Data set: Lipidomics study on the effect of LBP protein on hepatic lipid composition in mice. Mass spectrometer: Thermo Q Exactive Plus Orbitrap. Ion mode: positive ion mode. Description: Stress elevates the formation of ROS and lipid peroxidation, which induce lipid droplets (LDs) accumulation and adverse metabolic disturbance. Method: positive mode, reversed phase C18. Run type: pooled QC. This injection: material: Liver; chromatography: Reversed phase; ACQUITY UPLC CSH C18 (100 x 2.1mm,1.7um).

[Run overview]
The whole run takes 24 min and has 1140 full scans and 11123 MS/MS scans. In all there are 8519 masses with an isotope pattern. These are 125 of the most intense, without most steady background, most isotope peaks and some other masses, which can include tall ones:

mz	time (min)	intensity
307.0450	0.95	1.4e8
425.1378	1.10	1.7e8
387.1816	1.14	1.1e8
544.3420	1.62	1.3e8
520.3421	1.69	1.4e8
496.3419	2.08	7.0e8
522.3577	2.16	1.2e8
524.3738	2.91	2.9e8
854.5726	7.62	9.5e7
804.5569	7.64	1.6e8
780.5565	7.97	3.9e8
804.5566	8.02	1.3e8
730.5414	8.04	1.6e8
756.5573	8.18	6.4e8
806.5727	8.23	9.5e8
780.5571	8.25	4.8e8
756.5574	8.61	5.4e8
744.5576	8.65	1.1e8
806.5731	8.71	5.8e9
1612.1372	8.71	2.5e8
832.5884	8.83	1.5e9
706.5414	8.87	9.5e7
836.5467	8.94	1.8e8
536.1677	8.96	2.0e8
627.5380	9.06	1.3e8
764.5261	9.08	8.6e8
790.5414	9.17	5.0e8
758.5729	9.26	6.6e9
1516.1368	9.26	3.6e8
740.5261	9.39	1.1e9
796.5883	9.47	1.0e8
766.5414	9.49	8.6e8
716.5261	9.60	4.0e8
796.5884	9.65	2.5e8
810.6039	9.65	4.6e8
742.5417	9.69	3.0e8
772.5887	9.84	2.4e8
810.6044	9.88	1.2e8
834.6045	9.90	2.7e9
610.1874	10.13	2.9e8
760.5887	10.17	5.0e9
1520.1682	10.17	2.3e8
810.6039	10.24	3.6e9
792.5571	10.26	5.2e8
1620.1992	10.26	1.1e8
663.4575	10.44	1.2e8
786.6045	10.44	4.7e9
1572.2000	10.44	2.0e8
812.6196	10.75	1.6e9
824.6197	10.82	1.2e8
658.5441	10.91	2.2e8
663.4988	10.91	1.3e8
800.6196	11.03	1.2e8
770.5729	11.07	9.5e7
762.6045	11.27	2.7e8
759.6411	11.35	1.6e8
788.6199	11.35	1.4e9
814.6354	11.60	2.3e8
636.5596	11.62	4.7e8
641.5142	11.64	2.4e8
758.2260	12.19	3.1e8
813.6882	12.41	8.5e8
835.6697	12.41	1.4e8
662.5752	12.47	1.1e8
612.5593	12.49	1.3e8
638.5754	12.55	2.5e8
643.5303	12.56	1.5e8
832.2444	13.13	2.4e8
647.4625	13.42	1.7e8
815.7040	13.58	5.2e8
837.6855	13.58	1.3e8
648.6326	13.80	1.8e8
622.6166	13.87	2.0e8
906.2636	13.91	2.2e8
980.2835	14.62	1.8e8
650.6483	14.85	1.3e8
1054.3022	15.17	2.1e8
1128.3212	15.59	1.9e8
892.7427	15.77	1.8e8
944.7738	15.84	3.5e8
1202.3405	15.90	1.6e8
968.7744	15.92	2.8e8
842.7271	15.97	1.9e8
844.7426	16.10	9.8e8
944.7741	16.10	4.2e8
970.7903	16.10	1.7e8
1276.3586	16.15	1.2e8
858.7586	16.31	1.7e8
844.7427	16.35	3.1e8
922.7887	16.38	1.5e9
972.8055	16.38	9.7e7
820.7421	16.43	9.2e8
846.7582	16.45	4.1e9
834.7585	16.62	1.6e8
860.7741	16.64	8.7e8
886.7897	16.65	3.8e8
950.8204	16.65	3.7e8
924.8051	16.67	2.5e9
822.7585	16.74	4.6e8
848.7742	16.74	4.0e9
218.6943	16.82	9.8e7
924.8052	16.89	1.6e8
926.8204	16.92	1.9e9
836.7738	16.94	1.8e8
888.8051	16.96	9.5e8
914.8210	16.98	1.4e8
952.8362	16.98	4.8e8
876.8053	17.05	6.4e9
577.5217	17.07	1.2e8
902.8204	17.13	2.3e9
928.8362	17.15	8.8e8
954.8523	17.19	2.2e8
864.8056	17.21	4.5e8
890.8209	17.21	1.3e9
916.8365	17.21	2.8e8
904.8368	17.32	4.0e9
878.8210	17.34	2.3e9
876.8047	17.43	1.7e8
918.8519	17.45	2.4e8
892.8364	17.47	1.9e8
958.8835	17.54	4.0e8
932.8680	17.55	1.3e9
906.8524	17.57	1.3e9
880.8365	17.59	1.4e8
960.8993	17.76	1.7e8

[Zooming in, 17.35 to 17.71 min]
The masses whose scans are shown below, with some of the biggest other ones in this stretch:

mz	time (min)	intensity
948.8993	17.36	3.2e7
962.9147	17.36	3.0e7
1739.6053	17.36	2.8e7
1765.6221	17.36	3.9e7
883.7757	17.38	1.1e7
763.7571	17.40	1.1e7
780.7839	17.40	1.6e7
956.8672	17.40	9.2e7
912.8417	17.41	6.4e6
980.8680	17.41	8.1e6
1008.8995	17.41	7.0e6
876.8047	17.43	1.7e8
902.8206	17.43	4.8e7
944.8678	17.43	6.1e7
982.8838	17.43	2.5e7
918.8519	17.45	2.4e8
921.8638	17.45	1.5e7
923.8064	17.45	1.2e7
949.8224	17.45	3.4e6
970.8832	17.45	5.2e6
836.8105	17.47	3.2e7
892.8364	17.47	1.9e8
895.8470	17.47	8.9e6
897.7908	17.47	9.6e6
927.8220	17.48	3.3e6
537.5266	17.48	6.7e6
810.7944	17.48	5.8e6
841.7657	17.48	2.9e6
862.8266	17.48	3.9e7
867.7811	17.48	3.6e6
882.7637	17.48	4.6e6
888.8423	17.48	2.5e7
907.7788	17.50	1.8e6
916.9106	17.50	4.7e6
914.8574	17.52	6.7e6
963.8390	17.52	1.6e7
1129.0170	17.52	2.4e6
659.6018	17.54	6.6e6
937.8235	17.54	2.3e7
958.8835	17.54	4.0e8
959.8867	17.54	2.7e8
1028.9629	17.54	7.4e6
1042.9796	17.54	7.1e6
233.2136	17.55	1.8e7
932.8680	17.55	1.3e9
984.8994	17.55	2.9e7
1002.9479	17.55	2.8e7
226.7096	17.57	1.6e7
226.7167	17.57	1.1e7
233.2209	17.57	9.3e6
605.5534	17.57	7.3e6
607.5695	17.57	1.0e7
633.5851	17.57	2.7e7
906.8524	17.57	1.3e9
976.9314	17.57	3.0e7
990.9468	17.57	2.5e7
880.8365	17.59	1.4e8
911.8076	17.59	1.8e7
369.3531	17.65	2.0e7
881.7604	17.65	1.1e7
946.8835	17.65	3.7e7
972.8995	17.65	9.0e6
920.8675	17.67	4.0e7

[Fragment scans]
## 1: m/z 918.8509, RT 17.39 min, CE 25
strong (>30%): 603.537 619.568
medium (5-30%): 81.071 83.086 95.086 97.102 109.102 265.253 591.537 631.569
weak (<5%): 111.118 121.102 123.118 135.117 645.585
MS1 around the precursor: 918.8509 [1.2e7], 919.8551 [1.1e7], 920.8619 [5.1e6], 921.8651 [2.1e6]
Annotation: [M+NH4]+ of TG 55:2, C58H108O6 (rule-based lipid annotation). Only the total of carbons and double bonds is known.
Peaks:
- 81.071 C6H9+
- 83.086 C6H11+
- 95.086 C7H11+
- 97.102 C7H13+
- 109.102 C8H13+
- 121.102 C9H13+
- 135.117 C10H15+
- 591.537 C38H71O4+

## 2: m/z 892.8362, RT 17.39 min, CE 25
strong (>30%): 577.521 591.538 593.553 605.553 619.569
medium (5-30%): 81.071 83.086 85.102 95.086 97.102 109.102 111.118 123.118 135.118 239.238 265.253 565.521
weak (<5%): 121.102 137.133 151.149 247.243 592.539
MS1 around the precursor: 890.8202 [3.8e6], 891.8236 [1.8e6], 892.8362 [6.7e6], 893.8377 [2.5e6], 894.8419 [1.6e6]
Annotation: [M+NH4]+ of TG 53:1, C56H106O6 (rule-based lipid annotation). Sum composition; the individual chains are not resolved.
Peaks:
- 81.071 C6H9+
- 83.086 C6H11+
- 85.102 C6H13+
- 95.086 C7H11+
- 97.102 C7H13+
- 109.102 C8H13+
- 111.118 C8H15+
- 121.102 C9H13+
- 123.118 C9H15+
- 135.118 C10H15+
- 137.133 C10H17+
- 591.538 C38H71O4+

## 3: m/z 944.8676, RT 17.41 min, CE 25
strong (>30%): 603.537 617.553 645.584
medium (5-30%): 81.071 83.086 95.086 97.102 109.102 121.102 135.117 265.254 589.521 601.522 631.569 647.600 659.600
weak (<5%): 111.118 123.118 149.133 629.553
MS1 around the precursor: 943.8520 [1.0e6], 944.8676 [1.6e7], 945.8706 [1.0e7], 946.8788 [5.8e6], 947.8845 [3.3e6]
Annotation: Level 3: TG 57:3 | C60H110O6 | [M+NH4]+.
Peaks:
- 81.071 C6H9+
- 83.086 C6H11+
- 95.086 C7H11+
- 97.102 C7H13+
- 109.102 C8H13+
- 111.118 C8H15+
- 121.102 C9H13+
- 123.118 C9H15+
- 135.117 C10H15+
- 617.553 C40H73O4+
- 631.569 C41H75O4+

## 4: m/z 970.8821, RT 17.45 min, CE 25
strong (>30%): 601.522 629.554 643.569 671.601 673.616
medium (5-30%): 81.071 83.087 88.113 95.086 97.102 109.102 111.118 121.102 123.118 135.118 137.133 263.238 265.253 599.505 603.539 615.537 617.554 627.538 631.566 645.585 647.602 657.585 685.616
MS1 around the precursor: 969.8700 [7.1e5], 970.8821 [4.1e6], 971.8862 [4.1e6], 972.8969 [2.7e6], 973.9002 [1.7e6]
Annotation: Ion formula C62H116NO6+; adduct and structure open. Likely class: Glycerolipids.
Peaks:
- 81.071 C6H9+
- 83.087 C6H11+
- 95.086 C7H11+
- 97.102 C7H13+
- 109.102 C8H13+
- 111.118 C8H15+
- 121.102 C9H13+
- 123.118 C9H15+
- 135.118 C10H15+
- 137.133 C10H17+
- 601.522 C39H69O4+
- 603.539 C39H71O4+
- 615.537 C40H71O4+
- 617.554 C40H73O4+
- 627.538 C41H71O4+
- 629.554 C41H73O4+
- 643.569 C42H75O4+
- 645.585 C42H77O4+
- 647.602 C42H79O4+
- 657.585 C43H77O4+
- 671.601 C44H79O4+
- 673.616 C44H81O4+
- 685.616 C45H81O4+

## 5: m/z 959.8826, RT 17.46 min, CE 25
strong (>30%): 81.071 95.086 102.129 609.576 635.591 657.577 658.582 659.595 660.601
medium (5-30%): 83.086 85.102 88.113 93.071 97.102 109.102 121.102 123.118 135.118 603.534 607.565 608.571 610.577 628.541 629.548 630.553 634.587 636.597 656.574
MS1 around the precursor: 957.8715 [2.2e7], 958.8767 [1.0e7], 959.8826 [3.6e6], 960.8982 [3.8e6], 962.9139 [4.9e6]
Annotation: Ion formula probably C61H116NO6+. What was isolated is the M+1 isotope of that ion.

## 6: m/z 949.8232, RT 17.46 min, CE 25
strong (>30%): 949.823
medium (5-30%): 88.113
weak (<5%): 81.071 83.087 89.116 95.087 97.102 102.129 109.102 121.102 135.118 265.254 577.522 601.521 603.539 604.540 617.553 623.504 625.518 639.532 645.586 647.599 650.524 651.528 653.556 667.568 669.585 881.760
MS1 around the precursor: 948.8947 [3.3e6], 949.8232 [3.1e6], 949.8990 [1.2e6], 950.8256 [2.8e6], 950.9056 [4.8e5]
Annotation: Comes out with scan 3, and together they fit one molecule, C60H110O6, as [M+NH4]+ there and [M+Na]+ here. That would make the ion C60H110NaO6+.

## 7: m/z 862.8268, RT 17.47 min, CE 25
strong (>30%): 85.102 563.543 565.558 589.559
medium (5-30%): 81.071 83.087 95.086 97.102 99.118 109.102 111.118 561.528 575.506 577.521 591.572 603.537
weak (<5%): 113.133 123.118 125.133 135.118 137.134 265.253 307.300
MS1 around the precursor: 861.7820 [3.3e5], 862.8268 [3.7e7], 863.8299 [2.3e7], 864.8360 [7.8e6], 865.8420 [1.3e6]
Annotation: Ion formula probably C55H108NO5+.
Peaks:
- 81.071 C6H9+
- 83.087 C6H11+
- 85.102 C6H13+
- 95.086 C7H11+
- 97.102 C7H13+
- 99.118 C7H15+
- 109.102 C8H13+
- 111.118 C8H15+
- 123.118 C9H15+
- 561.528 C37H69O3+
- 563.543 C37H71O3+
- 565.558 C37H73O3+
- 589.559 C39H73O3+

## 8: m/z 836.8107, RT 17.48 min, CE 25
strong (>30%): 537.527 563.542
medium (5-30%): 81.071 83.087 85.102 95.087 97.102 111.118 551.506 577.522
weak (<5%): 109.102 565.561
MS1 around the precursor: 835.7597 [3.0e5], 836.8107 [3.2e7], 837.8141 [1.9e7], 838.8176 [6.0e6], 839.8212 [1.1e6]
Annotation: Ion C53H106NO5+, likely [M+NH4]+ of C53H102O5; structure open. Likely class: Glycerolipids.
Peaks:
- 81.071 C6H9+
- 83.087 C6H11+
- 85.102 C6H13+
- 95.087 C7H11+
- 97.102 C7H13+
- 109.102 C8H13+
- 111.118 C8H15+
- 537.527 C35H69O3+
- 551.506 C35H67O4+
- 563.542 C37H71O3+

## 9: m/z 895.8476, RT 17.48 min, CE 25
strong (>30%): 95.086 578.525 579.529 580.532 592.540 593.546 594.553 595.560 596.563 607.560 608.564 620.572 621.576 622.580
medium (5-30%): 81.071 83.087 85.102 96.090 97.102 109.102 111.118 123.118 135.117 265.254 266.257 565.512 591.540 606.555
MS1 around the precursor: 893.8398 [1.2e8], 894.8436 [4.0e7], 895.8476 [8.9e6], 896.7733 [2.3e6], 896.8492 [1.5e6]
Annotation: Ion formula C55H111N2O6+; adduct and structure open. Another ion of the same compound would help confirm this.
Peaks:
- 81.071 C6H9+
- 83.087 C6H11+
- 85.102 C6H13+
- 95.086 C7H11+
- 97.102 C7H13+
- 109.102 C8H13+
- 111.118 C8H15+
- 123.118 C9H15+
- 135.117 C10H15+
- 265.254 C18H33O+
- 594.553 C37H72NO4+
- 622.580 C39H76NO4+

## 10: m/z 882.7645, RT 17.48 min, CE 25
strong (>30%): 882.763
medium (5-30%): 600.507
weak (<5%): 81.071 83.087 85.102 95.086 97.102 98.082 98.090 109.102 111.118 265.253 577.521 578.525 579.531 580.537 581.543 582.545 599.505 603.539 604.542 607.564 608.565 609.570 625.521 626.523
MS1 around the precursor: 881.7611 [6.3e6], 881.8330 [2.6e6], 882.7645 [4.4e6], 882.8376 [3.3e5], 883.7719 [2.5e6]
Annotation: Ion formula C55H102NaO6+; adduct and structure open. What was isolated is the M+1 isotope of that ion.

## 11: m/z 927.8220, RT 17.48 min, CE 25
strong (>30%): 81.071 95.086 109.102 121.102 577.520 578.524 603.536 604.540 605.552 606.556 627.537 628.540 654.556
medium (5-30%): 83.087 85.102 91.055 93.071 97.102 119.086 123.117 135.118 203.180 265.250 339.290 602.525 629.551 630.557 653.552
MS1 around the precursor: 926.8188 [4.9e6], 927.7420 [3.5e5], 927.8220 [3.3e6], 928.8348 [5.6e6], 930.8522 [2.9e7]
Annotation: Ion formula probably C59H108NO6+. What was isolated is the M+1 isotope of that ion.

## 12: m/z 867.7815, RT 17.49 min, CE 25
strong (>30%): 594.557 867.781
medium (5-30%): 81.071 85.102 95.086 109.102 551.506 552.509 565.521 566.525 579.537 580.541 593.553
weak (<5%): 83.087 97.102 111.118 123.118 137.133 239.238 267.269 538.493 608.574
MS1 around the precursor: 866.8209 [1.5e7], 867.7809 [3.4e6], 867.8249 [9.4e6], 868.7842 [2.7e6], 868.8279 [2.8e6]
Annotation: Ion formula C55H104NaO5+; adduct and structure open. Another ion of the same compound would help confirm this. The spectrum may be mixed.

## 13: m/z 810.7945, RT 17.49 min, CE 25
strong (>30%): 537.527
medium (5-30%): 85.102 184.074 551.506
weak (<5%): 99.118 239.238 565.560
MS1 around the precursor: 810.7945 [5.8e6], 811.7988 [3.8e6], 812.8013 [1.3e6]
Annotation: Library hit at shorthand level: TG O-48:0 | C51H100O5 | [M+NH4]+. Sum composition; the individual chains are not resolved. (ether triacylglycerol).
Peaks:
- 85.102 C6H13+
- 99.118 C7H15+
- 537.527 C35H69O3+

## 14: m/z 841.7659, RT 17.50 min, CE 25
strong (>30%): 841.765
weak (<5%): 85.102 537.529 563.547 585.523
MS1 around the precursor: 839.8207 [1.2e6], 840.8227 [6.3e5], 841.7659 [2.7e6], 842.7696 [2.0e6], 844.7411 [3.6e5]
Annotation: Comes out with scan 8, and the two masses fit one molecule, C53H102O5, as [M+NH4]+ there and [M+Na]+ here. The ion is then C53H102NaO5+.
Peaks:
- 85.102 C6H13+
- 537.529 C35H69O3+
- 563.547 C37H71O3+
- 841.765 precursor

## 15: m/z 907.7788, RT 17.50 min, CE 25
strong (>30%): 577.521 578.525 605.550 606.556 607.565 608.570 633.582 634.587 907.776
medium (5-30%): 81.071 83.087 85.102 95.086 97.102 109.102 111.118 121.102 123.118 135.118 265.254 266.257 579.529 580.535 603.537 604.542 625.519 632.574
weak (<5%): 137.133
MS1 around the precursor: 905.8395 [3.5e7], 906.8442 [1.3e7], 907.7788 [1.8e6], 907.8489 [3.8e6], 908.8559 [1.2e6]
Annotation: Fragments with one fitting formula: 137.133 C10H17+, 135.118 C10H15+, 123.118 C9H15+, 121.102 C9H13+, 111.118 C8H15+, 109.102 C8H13+, 97.102 C7H13+, 95.086 C7H11+, 85.102 C6H13+, 83.087 C6H11+, 81.071 C6H9+. The spectrum may be mixed.

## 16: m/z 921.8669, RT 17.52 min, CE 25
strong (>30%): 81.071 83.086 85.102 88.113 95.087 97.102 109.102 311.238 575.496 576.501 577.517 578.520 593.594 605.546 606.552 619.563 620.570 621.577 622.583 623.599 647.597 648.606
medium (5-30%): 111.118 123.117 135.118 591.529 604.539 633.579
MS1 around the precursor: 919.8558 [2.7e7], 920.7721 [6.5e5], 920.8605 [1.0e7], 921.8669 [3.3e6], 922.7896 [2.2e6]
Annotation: Ion formula C57H113N2O6+; adduct and structure open. Another ion of the same compound would help confirm this.
Peaks:
- 81.071 C6H9+
- 83.086 C6H11+
- 85.102 C6H13+
- 88.113 C5H14N+
- 95.087 C7H11+
- 97.102 C7H13+
- 109.102 C8H13+
- 111.118 C8H15+
- 123.117 C9H15+
- 135.118 C10H15+
- 311.238 C22H31O+
- 578.520 C36H68NO4+
- 591.529 C37H69NO4+•
- 593.594 C39H77O3+
- 606.552 C38H72NO4+
- 622.583 C39H76NO4+
- 647.597 C37H79N2O6+

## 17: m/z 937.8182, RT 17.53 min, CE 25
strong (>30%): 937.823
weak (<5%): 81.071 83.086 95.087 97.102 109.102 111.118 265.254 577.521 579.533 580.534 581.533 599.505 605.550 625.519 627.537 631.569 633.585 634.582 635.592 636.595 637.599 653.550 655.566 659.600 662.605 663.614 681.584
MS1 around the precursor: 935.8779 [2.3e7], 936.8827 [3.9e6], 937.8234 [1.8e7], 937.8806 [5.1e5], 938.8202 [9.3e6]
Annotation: Ion formula probably C59H110NaO6+. Likely class: Glycerolipids.
Peaks:
- 81.071 C6H9+
- 83.086 C6H11+
- 95.087 C7H11+
- 97.102 C7H13+
- 109.102 C8H13+
- 111.118 C8H15+
- 265.254 C18H33O+
- 577.521 C35H70NaO4+
- 599.505 C37H68NaO4+
- 627.537 C39H72NaO4+
- 637.599 C44H77O2+
- 659.600 C41H80NaO4+
- 662.605 C44H79NaO2+•
- 681.584 C43H78NaO4+
- 937.823 precursor

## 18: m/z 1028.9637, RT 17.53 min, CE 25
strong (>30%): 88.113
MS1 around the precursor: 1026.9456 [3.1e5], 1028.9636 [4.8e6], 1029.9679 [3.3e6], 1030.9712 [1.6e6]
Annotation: Ion formula probably C66H126NO6+. Likely class: Glycerolipids.

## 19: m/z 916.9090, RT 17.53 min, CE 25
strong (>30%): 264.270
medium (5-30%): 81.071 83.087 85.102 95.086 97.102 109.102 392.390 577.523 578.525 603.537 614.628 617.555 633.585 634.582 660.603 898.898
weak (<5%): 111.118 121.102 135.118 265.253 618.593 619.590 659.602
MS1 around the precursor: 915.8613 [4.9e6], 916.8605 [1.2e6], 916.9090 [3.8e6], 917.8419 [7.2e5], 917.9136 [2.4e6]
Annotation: Ion formula probably C60H118NO4+.

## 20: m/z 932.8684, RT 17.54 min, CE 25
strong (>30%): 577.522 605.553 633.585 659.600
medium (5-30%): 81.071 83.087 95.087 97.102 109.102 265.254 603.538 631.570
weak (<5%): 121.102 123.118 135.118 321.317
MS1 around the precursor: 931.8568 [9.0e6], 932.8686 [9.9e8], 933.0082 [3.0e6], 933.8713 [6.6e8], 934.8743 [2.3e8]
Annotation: [M+NH4]+ of TG 56:2, C59H110O6 (rule-based lipid annotation). Only the total of carbons and double bonds is known.
Peaks:
- 81.071 C6H9+
- 83.087 C6H11+
- 95.087 C7H11+
- 97.102 C7H13+
- 109.102 C8H13+
- 577.522 C37H69O4+
- 603.538 C39H71O4+
- 605.553 C39H73O4+
- 631.570 C41H75O4+
- 633.585 C41H77O4+
- 659.600 C43H79O4+

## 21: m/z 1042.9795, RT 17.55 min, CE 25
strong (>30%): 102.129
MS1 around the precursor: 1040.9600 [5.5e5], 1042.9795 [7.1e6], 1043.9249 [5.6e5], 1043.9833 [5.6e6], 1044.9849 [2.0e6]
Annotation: Ion formula C67H128NO6+; adduct and structure open. Likely class: Glycerolipids.

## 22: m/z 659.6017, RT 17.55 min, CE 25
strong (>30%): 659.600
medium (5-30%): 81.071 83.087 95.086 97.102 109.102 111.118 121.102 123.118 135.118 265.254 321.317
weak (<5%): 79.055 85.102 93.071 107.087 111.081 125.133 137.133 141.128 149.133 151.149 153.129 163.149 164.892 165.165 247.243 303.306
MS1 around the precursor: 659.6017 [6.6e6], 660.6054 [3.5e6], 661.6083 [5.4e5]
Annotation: Elutes with scan 20, whose fragments include this mass, so it may be a piece broken off in the ion source. Without that clue: Ion formula probably C43H79O4+.
Peaks:
- 79.055 C6H7+
- 81.071 C6H9+
- 83.087 C6H11+
- 85.102 C6H13+
- 93.071 C7H9+
- 95.086 C7H11+
- 97.102 C7H13+
- 107.087 C8H11+
- 109.102 C8H13+
- 111.081 C7H11O+
- 111.118 C8H15+
- 121.102 C9H13+
- 123.118 C9H15+
- 125.133 C9H17+
- 135.118 C10H15+
- 137.133 C10H17+
- 141.128 C9H17O+
- 149.133 C11H17+
- 151.149 C11H19+
- 153.129 C10H17O+
- 163.149 C12H19+
- 165.165 C12H21+
- 303.306 C22H39+
- 321.317 C22H41O+
- 659.600 precursor

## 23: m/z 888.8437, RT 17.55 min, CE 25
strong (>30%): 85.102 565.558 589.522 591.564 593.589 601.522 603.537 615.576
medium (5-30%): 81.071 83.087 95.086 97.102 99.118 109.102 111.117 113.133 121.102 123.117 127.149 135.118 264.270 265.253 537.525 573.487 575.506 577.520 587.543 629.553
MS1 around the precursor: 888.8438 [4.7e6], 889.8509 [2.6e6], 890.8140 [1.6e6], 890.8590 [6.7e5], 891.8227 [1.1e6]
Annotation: Ion formula probably C57H110NO5+.
Peaks:
- 81.071 C6H9+
- 83.087 C6H11+
- 85.102 C6H13+
- 95.086 C7H11+
- 97.102 C7H13+
- 99.118 C7H15+
- 109.102 C8H13+
- 111.117 C8H15+
- 113.133 C8H17+
- 121.102 C9H13+
- 123.117 C9H15+
- 127.149 C9H19+
- 135.118 C10H15+
- 264.270 C18H34N+
- 575.506 C37H67O4+
- 587.543 C39H71O3+
- 589.522 C38H69O4+
- 615.576 C41H75O3+

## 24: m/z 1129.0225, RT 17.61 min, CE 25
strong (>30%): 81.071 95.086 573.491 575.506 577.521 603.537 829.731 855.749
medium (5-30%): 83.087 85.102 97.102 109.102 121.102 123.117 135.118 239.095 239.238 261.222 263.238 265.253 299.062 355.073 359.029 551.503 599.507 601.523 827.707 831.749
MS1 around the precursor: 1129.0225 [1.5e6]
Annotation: Fragments with one fitting formula: 135.118 C10H15+, 123.117 C9H15+, 121.102 C9H13+, 109.102 C8H13+, 97.102 C7H13+, 95.086 C7H11+, 85.102 C6H13+, 83.087 C6H11+, 81.071 C6H9+.

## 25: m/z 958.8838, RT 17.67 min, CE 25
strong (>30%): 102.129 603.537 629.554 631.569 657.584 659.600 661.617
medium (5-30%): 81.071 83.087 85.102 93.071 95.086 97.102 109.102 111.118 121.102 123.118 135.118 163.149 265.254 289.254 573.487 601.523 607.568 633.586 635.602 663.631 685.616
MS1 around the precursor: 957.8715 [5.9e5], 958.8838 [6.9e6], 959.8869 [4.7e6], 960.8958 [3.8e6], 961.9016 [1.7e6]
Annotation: Ion formula C61H116NO6+; adduct and structure open. Likely class: Glycerolipids.
Peaks:
- 81.071 C6H9+
- 83.087 C6H11+
- 85.102 C6H13+
- 93.071 C7H9+
- 95.086 C7H11+
- 97.102 C7H13+
- 109.102 C8H13+
- 111.118 C8H15+
- 121.102 C9H13+
- 123.118 C9H15+
- 135.118 C10H15+
- 163.149 C12H19+
- 265.254 C18H33O+
- 601.523 C39H69O4+
- 629.554 C41H73O4+
- 631.569 C41H75O4+
- 633.586 C41H77O4+
- 635.602 C41H79O4+
- 659.600 C43H79O4+
- 661.617 C43H81O4+
- 663.631 C43H83O4+
- 685.616 C45H81O4+

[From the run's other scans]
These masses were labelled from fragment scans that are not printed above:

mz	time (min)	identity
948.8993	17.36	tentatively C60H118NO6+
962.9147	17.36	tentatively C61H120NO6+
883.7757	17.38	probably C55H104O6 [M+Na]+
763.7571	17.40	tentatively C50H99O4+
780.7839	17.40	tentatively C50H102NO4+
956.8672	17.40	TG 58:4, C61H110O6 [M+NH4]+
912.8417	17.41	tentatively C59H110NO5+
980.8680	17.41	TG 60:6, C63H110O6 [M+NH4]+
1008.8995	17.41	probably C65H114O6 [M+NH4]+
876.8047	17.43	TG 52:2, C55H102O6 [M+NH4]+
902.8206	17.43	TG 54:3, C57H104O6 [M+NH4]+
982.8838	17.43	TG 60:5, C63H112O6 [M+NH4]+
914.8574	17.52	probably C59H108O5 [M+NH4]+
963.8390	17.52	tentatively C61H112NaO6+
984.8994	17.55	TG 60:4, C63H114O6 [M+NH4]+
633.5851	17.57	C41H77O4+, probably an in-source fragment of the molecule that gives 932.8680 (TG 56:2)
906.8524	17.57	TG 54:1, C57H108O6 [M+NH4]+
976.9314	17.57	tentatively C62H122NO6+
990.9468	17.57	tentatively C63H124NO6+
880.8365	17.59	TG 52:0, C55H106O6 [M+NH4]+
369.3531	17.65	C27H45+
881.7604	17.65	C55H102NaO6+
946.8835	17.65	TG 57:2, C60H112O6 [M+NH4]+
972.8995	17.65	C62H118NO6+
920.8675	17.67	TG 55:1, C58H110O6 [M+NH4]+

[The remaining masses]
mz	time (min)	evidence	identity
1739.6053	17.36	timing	probably [2M+NH4]+ of the molecule that gives 883.7757 (C55H104O6)
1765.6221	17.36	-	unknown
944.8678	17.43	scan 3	TG 57:3, C60H110O6 [M+NH4]+
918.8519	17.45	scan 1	TG 55:2, C58H108O6 [M+NH4]+
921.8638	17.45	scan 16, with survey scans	probably an isotope peak of 918.8519, and not the ion that its scan alone suggests
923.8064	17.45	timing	probably [M+Na]+ of the molecule that gives 918.8519 (TG 55:2)
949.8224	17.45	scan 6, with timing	probably [M+Na]+ of the molecule that gives 944.8678 (TG 57:3)
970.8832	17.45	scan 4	C62H116NO6+
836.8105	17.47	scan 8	probably C53H102O5 [M+NH4]+
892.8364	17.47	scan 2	TG 53:1, C56H106O6 [M+NH4]+
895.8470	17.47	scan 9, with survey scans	probably an isotope peak of 892.8364, and not the ion that its scan alone suggests
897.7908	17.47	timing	probably [M+Na]+ of the molecule that gives 892.8364 (TG 53:1)
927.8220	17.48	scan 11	perhaps an isotope peak of C59H108NO6+
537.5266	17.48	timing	probably an in-source fragment of the molecule that gives 810.7944 (putatively TG O-48:0)
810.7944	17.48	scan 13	putatively TG O-48:0, C51H100O5 [M+NH4]+
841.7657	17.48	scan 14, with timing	probably [M+Na]+ of the molecule that gives 836.8105 (C53H102O5)
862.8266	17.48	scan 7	tentatively C55H108NO5+
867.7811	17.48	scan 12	probably C55H104NaO5+ (the spectrum may be mixed)
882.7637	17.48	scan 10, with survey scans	probably an isotope peak of 881.7604
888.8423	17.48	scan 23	tentatively C57H110NO5+
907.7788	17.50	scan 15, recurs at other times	unknown (perhaps background, or a peak's tail)
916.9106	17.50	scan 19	tentatively C60H118NO4+
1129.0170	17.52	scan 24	unknown
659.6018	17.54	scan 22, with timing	C43H79O4+, probably an in-source fragment of the molecule that gives 932.8680 (TG 56:2)
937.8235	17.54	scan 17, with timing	probably [M+Na]+ of the molecule that gives 932.8680 (TG 56:2)
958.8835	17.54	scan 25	C61H116NO6+
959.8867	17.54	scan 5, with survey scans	probably an isotope peak of 958.8835
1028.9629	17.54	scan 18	tentatively C66H126NO6+
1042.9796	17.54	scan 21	C67H128NO6+
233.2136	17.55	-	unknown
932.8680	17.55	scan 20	TG 56:2, C59H110O6 [M+NH4]+
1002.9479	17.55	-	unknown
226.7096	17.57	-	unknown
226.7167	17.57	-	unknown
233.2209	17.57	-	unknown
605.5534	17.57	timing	probably an in-source fragment of the molecule that gives 932.8680 (TG 56:2)
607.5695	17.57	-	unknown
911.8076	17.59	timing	probably [M+Na]+ of the molecule that gives 906.8524 (TG 54:1)

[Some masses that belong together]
- At 17.38 min, 2 masses probably come from one molecule, C55H104O6: 883.7757 [M+Na]+ and 1739.6053 [2M+NH4]+.
- At 17.43 min, 2 masses probably come from one molecule, TG 57:3 (C60H110O6): 944.8678 [M+NH4]+ and 949.8224 [M+Na]+.
- At 17.45 min, 2 masses probably come from one molecule, TG 55:2 (C58H108O6): 918.8519 [M+NH4]+ and 923.8064 [M+Na]+.
- At 17.47 min, 2 masses probably come from one molecule, TG 53:1 (C56H106O6): 892.8364 [M+NH4]+ and 897.7908 [M+Na]+.
- At 17.47 min, 2 masses probably come from one molecule, C53H102O5: 836.8105 [M+NH4]+ and 841.7657 [M+Na]+.
- At 17.48 min, 2 masses probably come from one molecule, putatively TG O-48:0 (C51H100O5): 810.7944 [M+NH4]+ and 537.5266 fragment.
- At 17.55 min, 5 masses probably come from one molecule, TG 56:2 (C59H110O6): 932.8680 [M+NH4]+, 937.8235 [M+Na]+, 605.5534 fragment, 633.5851 fragment and 659.6018 fragment.
- At 17.57 min, 2 masses probably come from one molecule, TG 54:1 (C57H108O6): 906.8524 [M+NH4]+ and 911.8076 [M+Na]+.